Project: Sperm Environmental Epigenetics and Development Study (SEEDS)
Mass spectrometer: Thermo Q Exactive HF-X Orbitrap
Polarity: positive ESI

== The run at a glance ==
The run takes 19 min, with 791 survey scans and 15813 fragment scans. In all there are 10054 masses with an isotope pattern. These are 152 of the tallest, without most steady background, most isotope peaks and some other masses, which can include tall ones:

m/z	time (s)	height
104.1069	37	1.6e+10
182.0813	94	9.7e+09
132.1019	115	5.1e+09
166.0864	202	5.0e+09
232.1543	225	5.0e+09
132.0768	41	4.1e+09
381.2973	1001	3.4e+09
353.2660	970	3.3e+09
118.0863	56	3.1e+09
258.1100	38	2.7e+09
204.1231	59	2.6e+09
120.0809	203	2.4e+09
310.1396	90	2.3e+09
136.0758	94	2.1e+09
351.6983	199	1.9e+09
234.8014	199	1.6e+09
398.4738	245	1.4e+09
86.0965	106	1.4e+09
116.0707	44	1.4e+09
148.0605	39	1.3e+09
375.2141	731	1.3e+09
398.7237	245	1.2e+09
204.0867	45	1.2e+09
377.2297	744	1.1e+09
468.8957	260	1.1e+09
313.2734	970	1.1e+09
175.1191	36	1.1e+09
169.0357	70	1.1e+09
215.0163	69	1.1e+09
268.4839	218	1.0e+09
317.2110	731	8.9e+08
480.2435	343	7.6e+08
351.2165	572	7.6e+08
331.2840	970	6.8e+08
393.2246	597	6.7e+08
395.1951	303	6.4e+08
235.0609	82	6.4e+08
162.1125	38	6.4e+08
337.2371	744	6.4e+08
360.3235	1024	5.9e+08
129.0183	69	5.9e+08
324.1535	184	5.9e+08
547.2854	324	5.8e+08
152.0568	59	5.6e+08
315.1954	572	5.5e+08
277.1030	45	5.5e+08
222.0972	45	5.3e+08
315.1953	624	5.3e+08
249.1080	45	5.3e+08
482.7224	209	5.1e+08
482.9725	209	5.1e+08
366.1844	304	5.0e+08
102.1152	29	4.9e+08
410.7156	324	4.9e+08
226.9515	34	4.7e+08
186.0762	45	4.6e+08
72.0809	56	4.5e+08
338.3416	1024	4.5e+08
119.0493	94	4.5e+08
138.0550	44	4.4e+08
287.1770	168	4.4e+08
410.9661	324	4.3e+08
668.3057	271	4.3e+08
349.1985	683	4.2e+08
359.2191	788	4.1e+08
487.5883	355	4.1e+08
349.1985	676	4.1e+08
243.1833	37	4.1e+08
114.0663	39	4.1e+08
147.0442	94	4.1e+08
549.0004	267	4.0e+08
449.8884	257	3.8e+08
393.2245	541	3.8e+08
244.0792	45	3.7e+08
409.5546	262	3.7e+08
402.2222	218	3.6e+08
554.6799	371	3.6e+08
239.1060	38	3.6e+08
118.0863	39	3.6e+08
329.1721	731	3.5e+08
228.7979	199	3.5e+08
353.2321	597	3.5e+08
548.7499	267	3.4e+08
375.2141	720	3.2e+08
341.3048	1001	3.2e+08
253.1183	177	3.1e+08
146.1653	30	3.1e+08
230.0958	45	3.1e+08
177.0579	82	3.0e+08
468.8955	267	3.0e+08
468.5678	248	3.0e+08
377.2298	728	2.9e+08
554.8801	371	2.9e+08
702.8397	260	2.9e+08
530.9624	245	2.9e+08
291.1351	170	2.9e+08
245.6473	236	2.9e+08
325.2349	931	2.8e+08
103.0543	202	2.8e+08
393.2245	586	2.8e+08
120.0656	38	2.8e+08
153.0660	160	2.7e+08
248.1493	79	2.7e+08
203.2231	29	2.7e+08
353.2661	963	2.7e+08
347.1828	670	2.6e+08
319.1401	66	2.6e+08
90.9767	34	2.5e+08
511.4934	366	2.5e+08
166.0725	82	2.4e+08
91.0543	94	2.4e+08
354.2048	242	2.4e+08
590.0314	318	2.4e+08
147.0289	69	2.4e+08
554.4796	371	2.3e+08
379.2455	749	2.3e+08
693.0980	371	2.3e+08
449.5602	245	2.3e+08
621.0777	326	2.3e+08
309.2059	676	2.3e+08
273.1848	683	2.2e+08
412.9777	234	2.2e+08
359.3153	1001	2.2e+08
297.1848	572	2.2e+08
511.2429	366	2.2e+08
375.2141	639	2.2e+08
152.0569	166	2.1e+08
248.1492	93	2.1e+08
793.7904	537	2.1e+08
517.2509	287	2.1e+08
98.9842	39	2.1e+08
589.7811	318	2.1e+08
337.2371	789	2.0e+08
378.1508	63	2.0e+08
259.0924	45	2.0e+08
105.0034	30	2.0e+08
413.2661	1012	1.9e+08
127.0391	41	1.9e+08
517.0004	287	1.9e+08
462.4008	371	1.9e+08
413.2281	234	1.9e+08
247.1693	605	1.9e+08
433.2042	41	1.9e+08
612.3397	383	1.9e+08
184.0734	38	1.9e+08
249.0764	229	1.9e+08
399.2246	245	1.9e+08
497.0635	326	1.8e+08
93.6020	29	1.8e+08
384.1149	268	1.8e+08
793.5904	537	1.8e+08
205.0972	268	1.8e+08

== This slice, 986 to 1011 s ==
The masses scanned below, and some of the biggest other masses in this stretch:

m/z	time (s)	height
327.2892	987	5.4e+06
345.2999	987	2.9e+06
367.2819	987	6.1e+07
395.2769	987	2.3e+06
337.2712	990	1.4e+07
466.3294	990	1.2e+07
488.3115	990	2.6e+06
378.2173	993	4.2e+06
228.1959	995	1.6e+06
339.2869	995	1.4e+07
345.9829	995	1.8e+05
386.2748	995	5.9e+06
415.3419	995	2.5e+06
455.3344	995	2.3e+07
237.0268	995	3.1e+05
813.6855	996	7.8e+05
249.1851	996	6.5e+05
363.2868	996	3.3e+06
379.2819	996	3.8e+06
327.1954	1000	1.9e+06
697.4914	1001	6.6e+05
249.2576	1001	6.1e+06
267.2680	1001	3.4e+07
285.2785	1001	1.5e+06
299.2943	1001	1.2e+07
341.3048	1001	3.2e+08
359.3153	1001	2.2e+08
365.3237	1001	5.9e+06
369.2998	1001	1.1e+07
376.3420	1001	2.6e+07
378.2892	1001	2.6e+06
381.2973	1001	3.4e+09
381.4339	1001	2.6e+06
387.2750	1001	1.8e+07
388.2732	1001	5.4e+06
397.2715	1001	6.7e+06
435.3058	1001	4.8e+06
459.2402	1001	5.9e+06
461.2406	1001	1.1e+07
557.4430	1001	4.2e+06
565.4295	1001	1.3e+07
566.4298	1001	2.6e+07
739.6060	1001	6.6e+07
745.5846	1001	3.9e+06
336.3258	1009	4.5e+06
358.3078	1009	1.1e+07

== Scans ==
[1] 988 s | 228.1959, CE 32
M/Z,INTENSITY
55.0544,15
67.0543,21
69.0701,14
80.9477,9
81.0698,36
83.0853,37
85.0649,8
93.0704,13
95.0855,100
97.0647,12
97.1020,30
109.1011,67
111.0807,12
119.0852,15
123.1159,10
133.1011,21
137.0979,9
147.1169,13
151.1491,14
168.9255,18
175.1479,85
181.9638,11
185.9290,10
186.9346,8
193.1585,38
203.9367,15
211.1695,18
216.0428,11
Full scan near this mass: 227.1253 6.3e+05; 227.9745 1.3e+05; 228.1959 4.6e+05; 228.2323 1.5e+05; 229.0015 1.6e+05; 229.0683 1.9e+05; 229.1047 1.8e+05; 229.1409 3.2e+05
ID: The ion is C13H26NO2+.
Assigned peaks: 211.1695 C13H23O2+ loss of NH3; 193.1585 C13H21O+ loss of H2O + NH3; 175.1479 C13H19+ loss of 2 H2O + NH3; 151.1491 C11H19+ loss of C2H7NO2; 147.1169 C11H15+; 133.1011 C10H13+; 119.0852 C9H11+; 111.0807 C7H11O+; 109.1011 C8H13+; 97.1020 C7H13+; 97.0647 C6H9O+; 95.0855 C7H11+; 93.0704 C7H9+; 85.0649 C5H9O+; 83.0853 C6H11+; 81.0698 C6H9+; 69.0701 C5H9+; 67.0543 C5H7+; 55.0544 C4H7+

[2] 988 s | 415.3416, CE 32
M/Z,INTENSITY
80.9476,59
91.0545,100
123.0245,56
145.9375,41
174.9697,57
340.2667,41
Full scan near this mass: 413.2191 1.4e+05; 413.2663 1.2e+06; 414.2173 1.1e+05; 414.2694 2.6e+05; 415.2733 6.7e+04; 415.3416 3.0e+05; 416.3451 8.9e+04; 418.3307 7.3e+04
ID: The ion is C24H47O5+. This scan alone may not settle the call.

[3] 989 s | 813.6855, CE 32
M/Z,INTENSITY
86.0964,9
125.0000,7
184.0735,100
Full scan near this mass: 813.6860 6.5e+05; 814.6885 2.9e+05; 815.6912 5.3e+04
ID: Lipid: SM 42:2;O2 (C47H93N2O6P, [M+H]+). Only the total of carbons and double bonds is known.
Assigned peaks: 184.0735 C5H15NO4P+; 125.0000 C2H6O4P+; 86.0964 C5H12N+

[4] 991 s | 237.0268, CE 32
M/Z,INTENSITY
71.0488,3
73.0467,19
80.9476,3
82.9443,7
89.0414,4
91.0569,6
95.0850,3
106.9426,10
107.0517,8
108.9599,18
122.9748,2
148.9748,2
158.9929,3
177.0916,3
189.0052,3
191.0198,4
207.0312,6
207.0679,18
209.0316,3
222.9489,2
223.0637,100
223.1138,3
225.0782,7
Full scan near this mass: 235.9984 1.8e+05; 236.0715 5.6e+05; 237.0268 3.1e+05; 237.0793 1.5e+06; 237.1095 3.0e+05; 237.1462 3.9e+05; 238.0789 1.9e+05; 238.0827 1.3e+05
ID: Likely siloxane background ion. The spectrum may be mixed.

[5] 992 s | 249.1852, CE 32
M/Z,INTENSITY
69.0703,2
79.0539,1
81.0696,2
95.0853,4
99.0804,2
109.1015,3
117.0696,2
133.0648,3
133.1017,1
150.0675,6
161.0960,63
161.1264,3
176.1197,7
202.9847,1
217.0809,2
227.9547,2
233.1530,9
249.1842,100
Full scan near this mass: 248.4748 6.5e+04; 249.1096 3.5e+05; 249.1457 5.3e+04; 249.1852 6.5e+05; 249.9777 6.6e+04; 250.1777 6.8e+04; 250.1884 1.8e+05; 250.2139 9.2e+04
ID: The ion is C16H25O2+.
Assigned peaks: 249.1842 precursor; 233.1530 C15H21O2+ loss of CH4; 176.1197 C12H16O+•; 161.0960 C11H13O+ loss of C5H12O; 133.0648 C9H9O+; 109.1015 C8H13+; 95.0853 C7H11+

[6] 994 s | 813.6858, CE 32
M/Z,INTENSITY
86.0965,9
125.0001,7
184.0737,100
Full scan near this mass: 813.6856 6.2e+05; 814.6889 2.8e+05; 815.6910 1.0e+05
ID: Fragments are those of a sphingomyelin. Mass fits SM 42:2;O2, C47H93N2O6P, as [M+H]+.
Assigned peaks: 184.0737 C5H15NO4P+; 125.0001 C2H6O4P+; 86.0965 C5H12N+

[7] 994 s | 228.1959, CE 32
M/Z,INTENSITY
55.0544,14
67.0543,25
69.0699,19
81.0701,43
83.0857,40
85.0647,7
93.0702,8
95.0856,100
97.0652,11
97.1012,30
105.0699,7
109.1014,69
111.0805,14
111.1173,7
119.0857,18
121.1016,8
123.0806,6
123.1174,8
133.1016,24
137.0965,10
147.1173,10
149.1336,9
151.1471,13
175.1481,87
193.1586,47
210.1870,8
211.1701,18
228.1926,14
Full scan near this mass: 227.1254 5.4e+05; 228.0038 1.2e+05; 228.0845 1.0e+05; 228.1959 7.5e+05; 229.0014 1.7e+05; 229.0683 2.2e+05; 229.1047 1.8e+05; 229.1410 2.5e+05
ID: The ion is C13H26NO2+. Likely class: Fatty Acyls.
Assigned peaks: 211.1701 C13H23O2+ loss of NH3; 193.1586 C13H21O+ loss of H2O + NH3; 175.1481 C13H19+ loss of 2 H2O + NH3; 149.1336 C11H17+; 147.1173 C11H15+; 133.1016 C10H13+; 123.1174 C9H15+; 123.0806 C8H11O+; 121.1016 C9H13+; 119.0857 C9H11+; 111.1173 C8H15+; 111.0805 C7H11O+; 109.1014 C8H13+; 105.0699 C8H9+; 97.1012 C7H13+; 97.0652 C6H9O+; 95.0856 C7H11+; 93.0702 C7H9+; 85.0647 C5H9O+; 83.0857 C6H11+; 81.0701 C6H9+; 69.0699 C5H9+; 67.0543 C5H7+; 55.0544 C4H7+

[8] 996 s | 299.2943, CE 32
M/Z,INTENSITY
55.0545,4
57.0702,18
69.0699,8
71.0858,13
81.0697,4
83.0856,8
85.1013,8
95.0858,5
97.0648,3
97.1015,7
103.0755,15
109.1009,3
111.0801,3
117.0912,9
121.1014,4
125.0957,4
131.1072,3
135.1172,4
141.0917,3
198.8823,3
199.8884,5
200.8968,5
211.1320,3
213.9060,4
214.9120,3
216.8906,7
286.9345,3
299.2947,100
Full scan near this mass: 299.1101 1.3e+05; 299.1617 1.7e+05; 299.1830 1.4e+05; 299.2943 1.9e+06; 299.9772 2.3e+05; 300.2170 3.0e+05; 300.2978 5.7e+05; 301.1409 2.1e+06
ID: Likely formula C19H38O2 ([M+H]+, ion C19H39O2+).
Ranked candidates for C19H38O2 [M+H]+: Methyl stearate, CCCCCCCCCCCCCCCCCC(=O)OC (34%); pristanate, CC(C)CCCC(C)CCCC(C)CCCC(C)C(=O)O (7%); none of these (59%)
Assigned peaks: 299.2947 precursor; 135.1172 C10H15+; 131.1072 C7H15O2+; 125.0957 C8H13O+; 121.1014 C9H13+; 117.0912 C6H13O2+; 111.0801 C7H11O+; 109.1009 C8H13+; 103.0755 C5H11O2+; 97.1015 C7H13+; 97.0648 C6H9O+; 95.0858 C7H11+; 85.1013 C6H13+; 83.0856 C6H11+; 81.0697 C6H9+; 71.0858 C5H11+; 69.0699 C5H9+; 57.0702 C4H9+; 55.0545 C4H7+

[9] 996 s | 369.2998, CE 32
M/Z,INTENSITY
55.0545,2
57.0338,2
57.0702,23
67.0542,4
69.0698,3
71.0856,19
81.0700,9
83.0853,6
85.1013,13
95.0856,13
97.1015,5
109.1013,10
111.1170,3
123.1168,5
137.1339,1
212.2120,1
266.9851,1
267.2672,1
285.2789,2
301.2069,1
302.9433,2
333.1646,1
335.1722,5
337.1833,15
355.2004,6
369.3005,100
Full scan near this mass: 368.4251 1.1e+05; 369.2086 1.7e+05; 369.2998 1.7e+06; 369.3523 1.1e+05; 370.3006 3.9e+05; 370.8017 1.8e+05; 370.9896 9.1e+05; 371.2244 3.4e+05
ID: The ion is C22H41O4+.
Assigned peaks: 369.3005 precursor; 285.2789 C18H37O2+ loss of C4H4O2; 123.1168 C9H15+; 111.1170 C8H15+; 109.1013 C8H13+; 97.1015 C7H13+; 95.0856 C7H11+; 85.1013 C6H13+; 83.0853 C6H11+; 81.0700 C6H9+; 71.0856 C5H11+; 69.0698 C5H9+; 67.0542 C5H7+; 57.0702 C4H9+; 57.0338 C3H5O+; 55.0545 C4H7+

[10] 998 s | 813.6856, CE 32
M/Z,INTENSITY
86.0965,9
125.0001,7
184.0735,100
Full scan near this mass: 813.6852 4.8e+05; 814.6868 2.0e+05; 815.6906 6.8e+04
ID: sphingomyelin; SM 42:2;O2; C47H93N2O6P; [M+H]+.
Assigned peaks: 184.0735 C5H15NO4P+; 125.0001 C2H6O4P+; 86.0965 C5H12N+

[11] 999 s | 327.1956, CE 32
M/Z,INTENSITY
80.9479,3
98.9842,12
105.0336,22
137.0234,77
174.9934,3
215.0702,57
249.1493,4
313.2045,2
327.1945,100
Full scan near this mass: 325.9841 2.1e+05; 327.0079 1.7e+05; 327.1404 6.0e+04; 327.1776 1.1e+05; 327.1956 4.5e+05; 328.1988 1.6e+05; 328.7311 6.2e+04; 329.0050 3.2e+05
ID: The ion is C21H27O3+. Likely class: Benzene and substituted derivatives.
Assigned peaks: 327.1945 precursor; 249.1493 C15H21O3+ loss of C6H6; 215.0702 C13H11O3+; 137.0234 C7H5O3+; 105.0336 C7H5O+

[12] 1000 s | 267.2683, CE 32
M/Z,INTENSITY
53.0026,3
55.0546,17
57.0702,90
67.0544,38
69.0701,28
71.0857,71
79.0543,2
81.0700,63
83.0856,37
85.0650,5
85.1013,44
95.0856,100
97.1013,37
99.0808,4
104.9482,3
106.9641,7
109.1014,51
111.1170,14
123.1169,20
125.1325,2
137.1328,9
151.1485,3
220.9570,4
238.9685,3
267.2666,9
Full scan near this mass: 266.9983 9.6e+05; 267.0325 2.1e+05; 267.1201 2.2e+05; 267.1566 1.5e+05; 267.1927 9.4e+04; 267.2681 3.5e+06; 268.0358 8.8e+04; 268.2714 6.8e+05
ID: The ion is C18H35O+.
Assigned peaks: 267.2666 precursor; 137.1328 C10H17+; 123.1169 C9H15+; 111.1170 C8H15+; 109.1014 C8H13+; 99.0808 C6H11O+; 97.1013 C7H13+; 95.0856 C7H11+; 85.1013 C6H13+; 85.0650 C5H9O+; 83.0856 C6H11+; 81.0700 C6H9+; 71.0857 C5H11+; 69.0701 C5H9+; 67.0544 C5H7+; 57.0702 C4H9+; 55.0546 C4H7+

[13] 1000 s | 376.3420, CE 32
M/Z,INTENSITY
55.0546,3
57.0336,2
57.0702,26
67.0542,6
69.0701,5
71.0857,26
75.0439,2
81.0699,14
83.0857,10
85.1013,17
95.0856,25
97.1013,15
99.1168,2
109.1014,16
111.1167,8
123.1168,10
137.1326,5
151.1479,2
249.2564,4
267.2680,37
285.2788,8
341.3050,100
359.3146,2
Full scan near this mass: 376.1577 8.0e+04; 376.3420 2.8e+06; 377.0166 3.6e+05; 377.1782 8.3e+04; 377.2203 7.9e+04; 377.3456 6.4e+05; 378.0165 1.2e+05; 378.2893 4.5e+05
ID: Tentative: MG 18:0 (C21H42O4, [M+NH4]+). Branching and the place of the chain on the backbone are not determined. (monoacylglycerol).
Assigned peaks: 341.3050 C21H41O3+ loss of H2O + NH3; 285.2788 C18H37O2+ loss of C3H9NO2; 267.2680 C18H35O+; 151.1479 C11H19+; 137.1326 C10H17+; 123.1168 C9H15+; 111.1167 C8H15+; 109.1014 C8H13+; 99.1168 C7H15+; 97.1013 C7H13+; 95.0856 C7H11+; 85.1013 C6H13+; 83.0857 C6H11+; 81.0699 C6H9+; 75.0439 C3H7O2+; 71.0857 C5H11+

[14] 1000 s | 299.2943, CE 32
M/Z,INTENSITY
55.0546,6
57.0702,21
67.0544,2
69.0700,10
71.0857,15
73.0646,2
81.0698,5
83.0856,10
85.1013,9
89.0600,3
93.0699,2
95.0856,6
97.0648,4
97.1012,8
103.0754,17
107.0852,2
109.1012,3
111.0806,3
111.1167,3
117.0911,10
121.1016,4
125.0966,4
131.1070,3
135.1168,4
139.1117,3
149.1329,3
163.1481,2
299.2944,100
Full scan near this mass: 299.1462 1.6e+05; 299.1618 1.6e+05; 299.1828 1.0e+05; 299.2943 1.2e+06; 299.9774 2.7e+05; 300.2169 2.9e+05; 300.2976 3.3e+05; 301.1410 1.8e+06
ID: Likely formula C19H38O2 ([M+H]+, ion C19H39O2+). Likely class: Fatty Acyls.
Assigned peaks: 299.2944 precursor; 163.1481 C12H19+; 149.1329 C11H17+; 139.1117 C9H15O+; 135.1168 C10H15+; 131.1070 C7H15O2+; 125.0966 C8H13O+; 121.1016 C9H13+; 117.0911 C6H13O2+; 111.1167 C8H15+; 111.0806 C7H11O+; 109.1012 C8H13+; 107.0852 C8H11+; 103.0754 C5H11O2+; 97.1012 C7H13+; 97.0648 C6H9O+; 95.0856 C7H11+; 93.0699 C7H9+; 85.1013 C6H13+; 83.0856 C6H11+; 81.0698 C6H9+; 73.0646 C4H9O+; 71.0857 C5H11+; 69.0700 C5H9+; 67.0544 C5H7+; 57.0702 C4H9+; 55.0546 C4H7+

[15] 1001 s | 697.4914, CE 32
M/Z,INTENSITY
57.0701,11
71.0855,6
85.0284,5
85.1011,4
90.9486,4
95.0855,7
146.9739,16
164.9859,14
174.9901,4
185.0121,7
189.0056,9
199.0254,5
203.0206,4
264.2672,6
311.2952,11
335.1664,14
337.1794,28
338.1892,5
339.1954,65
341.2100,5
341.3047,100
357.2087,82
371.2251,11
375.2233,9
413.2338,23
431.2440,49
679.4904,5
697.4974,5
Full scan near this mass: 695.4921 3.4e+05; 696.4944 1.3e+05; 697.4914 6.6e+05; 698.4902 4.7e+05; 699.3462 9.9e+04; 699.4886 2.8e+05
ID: By mass alone: 95.0855 C7H11+, 71.0855 C5H11+, 57.0701 C4H9+.

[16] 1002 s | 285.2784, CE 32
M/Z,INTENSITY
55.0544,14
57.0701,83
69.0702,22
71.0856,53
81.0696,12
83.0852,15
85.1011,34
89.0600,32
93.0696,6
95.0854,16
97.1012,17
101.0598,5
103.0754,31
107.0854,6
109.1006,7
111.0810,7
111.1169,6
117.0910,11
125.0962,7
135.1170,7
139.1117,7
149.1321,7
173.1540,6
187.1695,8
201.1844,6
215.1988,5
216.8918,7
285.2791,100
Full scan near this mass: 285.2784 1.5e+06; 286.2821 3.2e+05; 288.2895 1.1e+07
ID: [M+H]+ of C18H36O2; a weak lead is stearic acid, CCCCCCCCCCCCCCCCCC(=O)O or something close to it. Likely class: Fatty Acyls.
Assigned peaks: 285.2791 precursor; 201.1844 C12H25O2+ loss of C6H12; 187.1695 C11H23O2+ loss of C7H14; 173.1540 C10H21O2+; 149.1321 C11H17+; 139.1117 C9H15O+; 135.1170 C10H15+; 125.0962 C8H13O+; 117.0910 C6H13O2+; 111.1169 C8H15+; 111.0810 C7H11O+; 109.1006 C8H13+; 107.0854 C8H11+; 103.0754 C5H11O2+; 101.0598 C5H9O2+; 97.1012 C7H13+; 95.0854 C7H11+; 93.0696 C7H9+; 85.1011 C6H13+; 83.0852 C6H11+; 81.0696 C6H9+; 71.0856 C5H11+; 69.0702 C5H9+; 57.0701 C4H9+; 55.0544 C4H7+

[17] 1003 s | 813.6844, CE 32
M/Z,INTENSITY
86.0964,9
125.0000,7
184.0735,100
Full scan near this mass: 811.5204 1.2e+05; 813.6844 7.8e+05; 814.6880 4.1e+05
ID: Lipid SM 42:2;O2 (C47H93N2O6P, [M+H]+); chains and positions are not fixed.
Assigned peaks: 184.0735 C5H15NO4P+; 125.0000 C2H6O4P+; 86.0964 C5H12N+

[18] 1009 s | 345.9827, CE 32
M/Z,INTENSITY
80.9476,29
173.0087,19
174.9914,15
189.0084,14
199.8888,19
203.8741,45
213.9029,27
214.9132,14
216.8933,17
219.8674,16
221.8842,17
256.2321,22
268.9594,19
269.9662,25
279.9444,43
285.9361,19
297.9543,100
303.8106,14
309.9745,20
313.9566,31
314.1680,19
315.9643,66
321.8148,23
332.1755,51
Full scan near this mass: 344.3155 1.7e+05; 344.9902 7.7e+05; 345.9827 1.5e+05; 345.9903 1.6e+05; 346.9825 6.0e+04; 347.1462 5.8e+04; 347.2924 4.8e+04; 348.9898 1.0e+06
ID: Likely inorganic or metal-containing ion. The spectrum may be mixed.

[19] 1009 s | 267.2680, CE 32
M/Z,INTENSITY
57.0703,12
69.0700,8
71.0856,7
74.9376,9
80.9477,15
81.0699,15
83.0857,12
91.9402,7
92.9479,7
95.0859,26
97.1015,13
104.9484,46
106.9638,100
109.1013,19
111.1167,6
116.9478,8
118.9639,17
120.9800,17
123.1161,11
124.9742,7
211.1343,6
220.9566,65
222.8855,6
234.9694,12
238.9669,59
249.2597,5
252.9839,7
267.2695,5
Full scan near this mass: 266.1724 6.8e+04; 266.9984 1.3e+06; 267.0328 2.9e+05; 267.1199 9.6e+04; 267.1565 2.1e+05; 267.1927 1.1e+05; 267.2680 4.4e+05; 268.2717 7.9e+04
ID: Appears at about the same time as scan 13, whose fragments include this mass, so it may be a piece broken off in the ion source. Going by this scan only: Ion formula probably C18H35O+. Much of the strong signal is not assigned to this ion. The spectrum may be mixed.

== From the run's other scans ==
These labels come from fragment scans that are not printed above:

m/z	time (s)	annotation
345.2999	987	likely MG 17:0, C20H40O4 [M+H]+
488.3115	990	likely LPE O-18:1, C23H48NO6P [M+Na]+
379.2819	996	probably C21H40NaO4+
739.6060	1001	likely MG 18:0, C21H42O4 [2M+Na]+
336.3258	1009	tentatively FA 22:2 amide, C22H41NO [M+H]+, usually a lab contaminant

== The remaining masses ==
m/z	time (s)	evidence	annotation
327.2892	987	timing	probably [M+H-H2O]+ of the molecule that gives 345.2999 (likely MG 17:0)
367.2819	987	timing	probably [M+Na]+ of the molecule that gives 345.2999 (likely MG 17:0)
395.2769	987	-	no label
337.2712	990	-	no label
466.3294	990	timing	probably [M+H]+ of the molecule that gives 488.3115 (likely LPE O-18:1)
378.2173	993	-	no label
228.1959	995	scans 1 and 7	C13H26NO2+
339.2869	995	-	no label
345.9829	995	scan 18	probably an inorganic or metal-containing ion
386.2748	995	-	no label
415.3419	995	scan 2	probably C24H47O5+
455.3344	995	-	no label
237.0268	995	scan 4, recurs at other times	probably a siloxane background ion (perhaps background, or a peak's tail)
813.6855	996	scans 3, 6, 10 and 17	SM 42:2;O2, C47H93N2O6P [M+H]+
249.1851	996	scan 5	C16H25O2+
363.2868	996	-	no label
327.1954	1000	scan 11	C21H27O3+
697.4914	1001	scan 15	no label
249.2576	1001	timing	probably [M+H-2H2O]+ of the molecule that gives 285.2785 (tentatively stearic acid or an isomer)
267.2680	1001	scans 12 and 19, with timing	probably [M+H-H2O]+ of the molecule that gives 285.2785 (tentatively stearic acid or an isomer)
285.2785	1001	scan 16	tentatively stearic acid or an isomer, C18H36O2 [M+H]+
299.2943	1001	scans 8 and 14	probably C19H38O2 [M+H]+
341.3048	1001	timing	probably [M+H-H2O]+ of the molecule that gives 739.6060 (likely MG 18:0)
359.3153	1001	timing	probably [M+H]+ of the molecule that gives 739.6060 (likely MG 18:0)
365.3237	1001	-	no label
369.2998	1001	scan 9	C22H41O4+
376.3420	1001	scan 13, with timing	probably [M+NH4]+ of the molecule that gives 739.6060 (likely MG 18:0)
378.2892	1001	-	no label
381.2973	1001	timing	probably [M+Na]+ of the molecule that gives 739.6060 (likely MG 18:0)
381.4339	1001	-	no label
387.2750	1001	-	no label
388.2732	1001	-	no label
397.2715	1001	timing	probably [M+K]+ of the molecule that gives 739.6060 (likely MG 18:0)
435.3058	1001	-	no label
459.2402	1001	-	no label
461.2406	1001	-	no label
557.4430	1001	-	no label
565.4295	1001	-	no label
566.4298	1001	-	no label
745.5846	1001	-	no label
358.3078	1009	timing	probably [M+Na]+ of the molecule that gives 336.3258 (tentatively FA 22:2 amide), usually a lab contaminant

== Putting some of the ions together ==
- At 987 s, 3 masses probably come from one molecule, likely MG 17:0 (C20H40O4): 345.2999 [M+H]+, 367.2819 [M+Na]+ and 327.2892 [M+H-H2O]+.
- At 990 s, 2 masses probably come from one molecule, likely LPE O-18:1 (C23H48NO6P): 488.3115 [M+Na]+ and 466.3294 [M+H]+.
- At 1001 s, 6 masses probably come from one molecule, likely MG 18:0 (C21H42O4): 739.6060 [2M+Na]+, 359.3153 [M+H]+, 381.2973 [M+Na]+, 376.3420 [M+NH4]+, 397.2715 [M+K]+ and 341.3048 [M+H-H2O]+.
- At 1001 s, 3 masses probably come from one molecule, tentatively stearic acid or an isomer (C18H36O2): 285.2785 [M+H]+, 267.2680 [M+H-H2O]+ and 249.2576 [M+H-2H2O]+.
- At 1009 s, 2 masses probably come from one molecule, tentatively FA 22:2 amide (C22H41NO), usually a lab contaminant: 336.3258 [M+H]+ and 358.3078 [M+Na]+.